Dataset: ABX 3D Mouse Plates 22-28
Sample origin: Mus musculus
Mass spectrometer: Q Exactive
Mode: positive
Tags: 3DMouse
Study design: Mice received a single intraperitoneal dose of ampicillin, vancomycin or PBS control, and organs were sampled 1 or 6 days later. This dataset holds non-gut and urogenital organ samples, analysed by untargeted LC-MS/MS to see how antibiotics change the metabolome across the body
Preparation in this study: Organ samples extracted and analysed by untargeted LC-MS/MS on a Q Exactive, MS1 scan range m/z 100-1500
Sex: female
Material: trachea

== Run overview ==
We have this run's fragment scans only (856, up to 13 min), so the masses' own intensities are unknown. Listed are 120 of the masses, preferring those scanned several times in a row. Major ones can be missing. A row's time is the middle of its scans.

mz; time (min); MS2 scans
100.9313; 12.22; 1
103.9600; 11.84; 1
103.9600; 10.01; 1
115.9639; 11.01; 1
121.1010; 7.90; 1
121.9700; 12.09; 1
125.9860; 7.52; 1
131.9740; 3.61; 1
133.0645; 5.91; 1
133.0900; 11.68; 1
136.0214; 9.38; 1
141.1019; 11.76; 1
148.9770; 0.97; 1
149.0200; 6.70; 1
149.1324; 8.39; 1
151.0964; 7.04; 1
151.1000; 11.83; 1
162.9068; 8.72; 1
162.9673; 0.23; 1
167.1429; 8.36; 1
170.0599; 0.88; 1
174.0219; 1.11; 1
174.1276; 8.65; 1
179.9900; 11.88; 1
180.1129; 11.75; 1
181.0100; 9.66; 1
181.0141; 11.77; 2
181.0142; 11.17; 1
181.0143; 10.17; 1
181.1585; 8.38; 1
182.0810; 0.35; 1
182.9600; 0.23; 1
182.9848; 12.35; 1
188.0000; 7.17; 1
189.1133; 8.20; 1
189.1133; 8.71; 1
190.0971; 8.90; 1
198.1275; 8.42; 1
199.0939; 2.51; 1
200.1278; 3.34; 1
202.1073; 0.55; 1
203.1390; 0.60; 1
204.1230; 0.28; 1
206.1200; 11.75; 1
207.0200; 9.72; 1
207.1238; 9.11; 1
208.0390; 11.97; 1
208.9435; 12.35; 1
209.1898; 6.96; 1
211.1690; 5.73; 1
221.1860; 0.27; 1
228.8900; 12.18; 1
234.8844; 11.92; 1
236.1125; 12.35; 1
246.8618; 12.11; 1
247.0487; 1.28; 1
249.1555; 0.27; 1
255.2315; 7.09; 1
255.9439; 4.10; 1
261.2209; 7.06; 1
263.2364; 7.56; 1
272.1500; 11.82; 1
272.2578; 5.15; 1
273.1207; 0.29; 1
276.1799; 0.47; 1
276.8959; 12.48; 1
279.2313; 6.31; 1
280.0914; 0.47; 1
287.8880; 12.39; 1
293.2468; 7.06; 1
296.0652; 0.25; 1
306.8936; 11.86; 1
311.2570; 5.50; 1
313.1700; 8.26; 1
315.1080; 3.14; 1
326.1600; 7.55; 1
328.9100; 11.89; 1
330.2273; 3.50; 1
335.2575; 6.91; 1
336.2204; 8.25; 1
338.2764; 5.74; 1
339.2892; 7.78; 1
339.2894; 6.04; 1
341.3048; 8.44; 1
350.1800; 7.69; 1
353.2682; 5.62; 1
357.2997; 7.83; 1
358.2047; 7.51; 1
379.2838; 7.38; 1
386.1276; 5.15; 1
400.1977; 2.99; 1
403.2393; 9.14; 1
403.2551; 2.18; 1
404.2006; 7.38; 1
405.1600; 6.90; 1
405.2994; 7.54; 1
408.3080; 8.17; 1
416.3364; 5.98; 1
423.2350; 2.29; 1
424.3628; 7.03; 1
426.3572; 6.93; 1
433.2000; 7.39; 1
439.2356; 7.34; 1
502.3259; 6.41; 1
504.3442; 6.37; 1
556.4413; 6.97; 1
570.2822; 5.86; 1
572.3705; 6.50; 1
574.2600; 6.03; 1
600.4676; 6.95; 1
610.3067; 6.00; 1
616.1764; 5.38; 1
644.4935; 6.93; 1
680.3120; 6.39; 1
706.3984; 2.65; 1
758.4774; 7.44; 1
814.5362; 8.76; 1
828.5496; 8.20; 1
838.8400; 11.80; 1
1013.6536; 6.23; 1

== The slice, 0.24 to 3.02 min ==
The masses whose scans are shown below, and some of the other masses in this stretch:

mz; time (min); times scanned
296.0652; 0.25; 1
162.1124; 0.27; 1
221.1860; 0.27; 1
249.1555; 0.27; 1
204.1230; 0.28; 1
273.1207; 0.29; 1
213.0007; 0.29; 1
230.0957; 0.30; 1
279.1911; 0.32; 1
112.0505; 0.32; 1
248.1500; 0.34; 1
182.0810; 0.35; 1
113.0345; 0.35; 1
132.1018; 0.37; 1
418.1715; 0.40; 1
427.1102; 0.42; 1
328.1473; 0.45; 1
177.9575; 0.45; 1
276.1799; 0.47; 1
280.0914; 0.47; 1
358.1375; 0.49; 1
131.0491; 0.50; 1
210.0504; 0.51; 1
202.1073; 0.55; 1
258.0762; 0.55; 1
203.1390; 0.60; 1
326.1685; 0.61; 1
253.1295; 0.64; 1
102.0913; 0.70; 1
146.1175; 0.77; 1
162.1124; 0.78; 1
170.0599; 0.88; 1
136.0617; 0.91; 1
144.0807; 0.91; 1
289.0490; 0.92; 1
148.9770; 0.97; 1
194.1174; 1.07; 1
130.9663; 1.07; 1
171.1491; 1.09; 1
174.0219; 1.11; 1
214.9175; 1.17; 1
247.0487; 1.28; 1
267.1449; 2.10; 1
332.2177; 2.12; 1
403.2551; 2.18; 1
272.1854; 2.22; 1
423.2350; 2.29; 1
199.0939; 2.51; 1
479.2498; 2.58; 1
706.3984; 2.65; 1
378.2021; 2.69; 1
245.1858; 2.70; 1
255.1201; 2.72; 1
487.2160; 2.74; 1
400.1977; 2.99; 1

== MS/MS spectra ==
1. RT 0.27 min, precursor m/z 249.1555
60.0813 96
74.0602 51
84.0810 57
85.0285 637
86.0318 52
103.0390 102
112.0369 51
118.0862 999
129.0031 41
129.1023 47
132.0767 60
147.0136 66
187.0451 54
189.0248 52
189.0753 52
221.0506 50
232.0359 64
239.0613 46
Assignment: Fragments with one fitting formula: 118.0862 C5H12NO2+, 85.0285 C4H5O2+, 84.0810 C5H10N+, 74.0602 C3H8NO+, 60.0813 C3H10N+. Possible markers: 85.0285 (the acylcarnitine marker). Ranked ion formulas (unconfirmed): C9H21N4O4+ 0.29.

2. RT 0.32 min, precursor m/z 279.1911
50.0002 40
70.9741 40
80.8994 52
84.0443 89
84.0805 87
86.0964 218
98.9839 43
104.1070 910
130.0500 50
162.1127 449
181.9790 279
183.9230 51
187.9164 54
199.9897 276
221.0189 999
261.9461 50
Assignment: Ion formula C12H27N2O5+; adduct and structure open. This ion alone may not settle the call.
Peaks: 162.1127 = C7H16NO3+; 130.0500 = C5H8NO3+; 104.1070 = C5H14NO+; 86.0964 = C5H12N+; 84.0805 = C5H10N+; 84.0443 = C4H6NO+

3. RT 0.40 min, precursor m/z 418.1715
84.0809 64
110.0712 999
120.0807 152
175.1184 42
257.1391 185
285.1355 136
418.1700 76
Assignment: [M+H]+ of C19H23N5O6; probably NC(Cc1cnc[nH]1)C(=O)NC(Cc1ccccc1)C(=O)NC(CC(=O)O)C(=O)O or a near isomer.
Peaks: 418.1700 = precursor; 175.1184 = C6H15N4O2+; 120.0807 = C8H10N+; 110.0712 = C5H8N3+; 84.0809 = C5H10N+

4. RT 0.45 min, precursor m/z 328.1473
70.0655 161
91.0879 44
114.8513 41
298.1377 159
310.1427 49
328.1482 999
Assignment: Tentative composition C12H23N3NaO6+. This ion alone may not settle the call.
Peaks: 328.1482 = precursor; 298.1377 = C11H21N3NaO5+; 70.0655 = C4H8N+

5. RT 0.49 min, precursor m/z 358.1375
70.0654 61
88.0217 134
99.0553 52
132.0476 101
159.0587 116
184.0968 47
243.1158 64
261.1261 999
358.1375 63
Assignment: Fragments with one fitting formula: 99.0553 C4H7N2O+, 70.0654 C4H8N+. Ranked ion formulas (unconfirmed): C19H21FN3OS+ 0.08.

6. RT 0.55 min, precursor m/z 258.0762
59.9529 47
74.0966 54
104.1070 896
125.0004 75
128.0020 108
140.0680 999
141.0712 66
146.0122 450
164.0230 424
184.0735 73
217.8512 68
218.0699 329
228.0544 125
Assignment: Fragments with one fitting formula: 104.1070 C5H14NO+, 74.0966 C4H12N+. Possible markers: 104.1070 (choline).

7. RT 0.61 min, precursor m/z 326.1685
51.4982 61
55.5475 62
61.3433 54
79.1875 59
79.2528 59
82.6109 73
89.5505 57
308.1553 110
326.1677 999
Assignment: Ion formula C13H25N3NaO5+; adduct and structure open. This ion alone may not settle the call.

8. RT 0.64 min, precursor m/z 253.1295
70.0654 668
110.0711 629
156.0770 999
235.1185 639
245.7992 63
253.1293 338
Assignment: [M+H]+ of C11H16N4O3; probably Pro-His, O=C(O)C(Cc1cnc[nH]1)NC(=O)C1CCCN1 or a near isomer.
Peaks: 253.1293 = precursor; 235.1185 = C11H15N4O2+; 156.0770 = C6H10N3O2+; 110.0711 = C5H8N3+; 70.0654 = C4H8N+

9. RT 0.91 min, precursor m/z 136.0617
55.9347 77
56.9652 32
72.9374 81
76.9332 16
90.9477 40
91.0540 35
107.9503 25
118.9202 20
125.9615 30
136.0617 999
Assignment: Reads as inorganic or metal-containing ion.

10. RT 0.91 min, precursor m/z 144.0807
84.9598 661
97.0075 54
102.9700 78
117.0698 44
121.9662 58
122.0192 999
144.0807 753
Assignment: Tentative composition C10H10N+. Possibly formed in the source. Some main peaks are unassigned, so the spectrum may be mixed.

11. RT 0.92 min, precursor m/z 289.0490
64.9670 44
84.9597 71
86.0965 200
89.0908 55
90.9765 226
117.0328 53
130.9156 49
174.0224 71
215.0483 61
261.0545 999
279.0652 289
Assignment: Losses from the precursor: CO to 261.0545. Fragments with one fitting formula: 86.0965 C5H12N+. Possible markers: 86.0965 (leucine or isoleucine immonium).

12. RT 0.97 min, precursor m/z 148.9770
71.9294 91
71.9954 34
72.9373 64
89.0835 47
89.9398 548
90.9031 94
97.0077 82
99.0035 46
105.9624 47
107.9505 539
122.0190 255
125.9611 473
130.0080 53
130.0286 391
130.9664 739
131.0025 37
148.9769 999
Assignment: Reads as inorganic or metal-containing ion.

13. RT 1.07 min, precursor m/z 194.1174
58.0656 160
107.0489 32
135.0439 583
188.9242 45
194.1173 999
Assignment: [M]+ of C11H16NO2; best candidate, uncertain: (4-carboxyphenyl)methyl-trimethylazanium, C[N+](C)(C)Cc1ccc(C(=O)O)cc1.
Ranked candidates for C11H16NO2 [M]+: (4-carboxyphenyl)methyl-trimethylazanium, C[N+](C)(C)Cc1ccc(C(=O)O)cc1 (0.58); (3-carboxyphenyl)methyl-trimethylazanium, C[N+](C)(C)Cc1cccc(C(=O)O)c1 (0.06); not listed (0.36)
Peaks: 194.1173 = precursor; 135.0439 = C8H7O2+; 107.0489 = C7H7O+; 58.0656 = C3H8N+

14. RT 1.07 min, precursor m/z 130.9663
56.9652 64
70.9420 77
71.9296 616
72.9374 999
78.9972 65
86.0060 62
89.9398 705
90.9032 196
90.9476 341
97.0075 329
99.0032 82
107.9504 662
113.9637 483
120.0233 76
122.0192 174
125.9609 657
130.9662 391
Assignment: Reads as iron adduct ion (FeC2H5NO2+).

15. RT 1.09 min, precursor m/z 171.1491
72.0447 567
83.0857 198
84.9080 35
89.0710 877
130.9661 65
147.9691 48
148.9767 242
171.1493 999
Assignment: [M+H]+ of C9H18N2O; best candidate, uncertain: 3-Cyclohexyl-1,1-dimethylurea, CN(C)C(=O)NC1CCCCC1.
Ranked candidates for C9H18N2O [M+H]+: 3-Cyclohexyl-1,1-dimethylurea, CN(C)C(=O)NC1CCCCC1 (0.58); not listed (0.42)
Peaks: 171.1493 = precursor; 89.0710 = C3H9N2O+; 83.0857 = C6H11+; 72.0447 = C3H6NO+

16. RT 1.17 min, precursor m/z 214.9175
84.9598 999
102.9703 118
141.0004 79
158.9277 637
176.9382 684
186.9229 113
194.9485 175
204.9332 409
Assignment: Reads as inorganic or metal-containing ion.

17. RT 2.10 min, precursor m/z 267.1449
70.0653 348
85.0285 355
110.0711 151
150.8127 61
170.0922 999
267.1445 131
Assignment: Ranked ion formulas (unconfirmed): C12H19N4O3+ 0.63. The first would be C12H18N4O3 as [M+H]+. If C12H19N4O3+: peaks explained: 170.0922 C7H12N3O2+, 110.0711 C5H8N3+, 85.0285 C4H5O2+, 70.0653 C4H8N+.

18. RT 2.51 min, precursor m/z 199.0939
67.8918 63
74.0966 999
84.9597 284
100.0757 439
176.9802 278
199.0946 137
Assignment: No annotation.

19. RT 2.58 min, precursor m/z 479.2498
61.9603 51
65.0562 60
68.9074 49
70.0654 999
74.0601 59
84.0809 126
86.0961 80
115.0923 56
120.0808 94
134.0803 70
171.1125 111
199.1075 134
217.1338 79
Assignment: Tentative composition C23H35N4O7+. This spectrum alone may not be enough to confirm it.
Peaks: 217.1338 = C13H17N2O+; 199.1075 = C9H15N2O3+; 171.1125 = C8H15N2O2+; 134.0803 = C5H12NO3+; 120.0808 = C8H10N+; 86.0961 = C5H12N+; 84.0809 = C5H10N+; 74.0601 = C3H8NO+; 70.0654 = C4H8N+

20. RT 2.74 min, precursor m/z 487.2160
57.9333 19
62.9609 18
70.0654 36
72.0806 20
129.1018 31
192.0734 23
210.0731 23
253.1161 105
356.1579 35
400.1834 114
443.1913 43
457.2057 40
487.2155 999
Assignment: Tentative composition C22H32N4NaO7+.
Peaks: 487.2155 = precursor; 457.2057 = C21H30N4NaO6+; 400.1834 = C19H27N3NaO5+; 356.1579 = C17H23N3NaO4+; 253.1161 = C10H18N2NaO4+; 210.0731 = C8H13NNaO4+; 192.0734 = C7H11N3NaO2+; 129.1018 = C6H13N2O+; 72.0806 = C4H10N+; 70.0654 = C4H8N+

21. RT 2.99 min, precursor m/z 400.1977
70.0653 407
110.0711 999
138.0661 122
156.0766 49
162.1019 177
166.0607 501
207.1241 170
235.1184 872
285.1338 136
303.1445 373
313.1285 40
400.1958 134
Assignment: [M+H]+ of C20H25N5O4; probably O=C(O)C(Cc1ccccc1)NC(=O)C(Cc1cnc[nH]1)NC(=O)C1CCCN1 or a near isomer.
Peaks: 400.1958 = precursor; 313.1285 = C16H17N4O3+; 303.1445 = C15H19N4O3+; 285.1338 = C15H17N4O2+; 235.1184 = C11H15N4O2+; 207.1241 = C10H15N4O+; 166.0607 = C7H8N3O2+; 162.1019 = C9H12N3+; 156.0766 = C6H10N3O2+; 138.0661 = C6H8N3O+; 110.0711 = C5H8N3+; 70.0653 = C4H8N+

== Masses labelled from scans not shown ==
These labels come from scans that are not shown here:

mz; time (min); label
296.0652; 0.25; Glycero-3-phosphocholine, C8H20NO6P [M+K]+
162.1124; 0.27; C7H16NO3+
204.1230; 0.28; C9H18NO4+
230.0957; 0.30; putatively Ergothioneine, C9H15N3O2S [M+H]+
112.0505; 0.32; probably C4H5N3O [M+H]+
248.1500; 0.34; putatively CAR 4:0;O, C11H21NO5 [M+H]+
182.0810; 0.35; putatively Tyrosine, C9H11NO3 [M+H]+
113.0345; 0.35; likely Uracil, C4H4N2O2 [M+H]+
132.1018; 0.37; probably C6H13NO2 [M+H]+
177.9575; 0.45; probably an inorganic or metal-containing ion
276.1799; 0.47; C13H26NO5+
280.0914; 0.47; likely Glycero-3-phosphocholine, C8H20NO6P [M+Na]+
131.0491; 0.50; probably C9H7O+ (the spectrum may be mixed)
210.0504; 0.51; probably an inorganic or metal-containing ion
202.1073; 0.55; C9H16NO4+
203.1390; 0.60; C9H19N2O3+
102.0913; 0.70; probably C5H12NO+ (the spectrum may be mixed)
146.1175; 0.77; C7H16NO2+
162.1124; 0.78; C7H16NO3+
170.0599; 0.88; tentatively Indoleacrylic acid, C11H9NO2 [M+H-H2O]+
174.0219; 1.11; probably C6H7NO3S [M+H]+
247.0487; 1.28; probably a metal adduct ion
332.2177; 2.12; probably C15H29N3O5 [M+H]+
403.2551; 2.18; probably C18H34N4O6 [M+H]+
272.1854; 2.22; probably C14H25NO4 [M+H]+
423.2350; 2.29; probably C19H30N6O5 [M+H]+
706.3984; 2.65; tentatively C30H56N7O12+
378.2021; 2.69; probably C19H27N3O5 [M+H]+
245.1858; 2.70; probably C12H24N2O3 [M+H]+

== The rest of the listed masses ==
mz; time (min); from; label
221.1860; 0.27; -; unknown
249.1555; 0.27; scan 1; unknown
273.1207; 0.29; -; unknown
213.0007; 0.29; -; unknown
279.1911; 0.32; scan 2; probably C12H27N2O5+
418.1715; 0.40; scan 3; likely NC(Cc1cnc[nH]1)C(=O)NC(Cc1ccccc1)C(=O)NC(CC(=O)O)C(=O)O or an isomer, C19H23N5O6 [M+H]+
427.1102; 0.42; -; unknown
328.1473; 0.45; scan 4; tentatively C12H23N3NaO6+
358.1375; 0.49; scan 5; unknown
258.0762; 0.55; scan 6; unknown
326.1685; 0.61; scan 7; probably C13H25N3NaO5+
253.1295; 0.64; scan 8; likely Pro-His or an isomer, C11H16N4O3 [M+H]+
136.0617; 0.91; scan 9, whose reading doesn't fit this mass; unknown
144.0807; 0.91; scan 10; tentatively C10H10N+ (the spectrum may be mixed)
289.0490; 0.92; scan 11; unknown
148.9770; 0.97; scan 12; probably an inorganic or metal-containing ion
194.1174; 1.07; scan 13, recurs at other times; tentatively (4-carboxyphenyl)methyl-trimethylazanium, C11H16NO2 [M]+, usually a lab contaminant (perhaps background, or a peak's tail)
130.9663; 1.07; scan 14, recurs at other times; probably an iron adduct ion (perhaps background, or a peak's tail)
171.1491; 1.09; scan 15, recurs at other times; tentatively 3-Cyclohexyl-1,1-dimethylurea, C9H18N2O [M+H]+ (perhaps background, or a peak's tail)
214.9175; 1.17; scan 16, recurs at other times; probably an inorganic or metal-containing ion (perhaps background, or a peak's tail)
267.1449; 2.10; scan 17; unknown
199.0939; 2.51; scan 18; unknown
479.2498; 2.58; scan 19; tentatively C23H35N4O7+
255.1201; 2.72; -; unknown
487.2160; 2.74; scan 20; tentatively C22H32N4NaO7+
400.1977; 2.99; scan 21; likely O=C(O)C(Cc1ccccc1)NC(=O)C(Cc1cnc[nH]1)NC(=O)C1CCCN1 or an isomer, C20H25N5O4 [M+H]+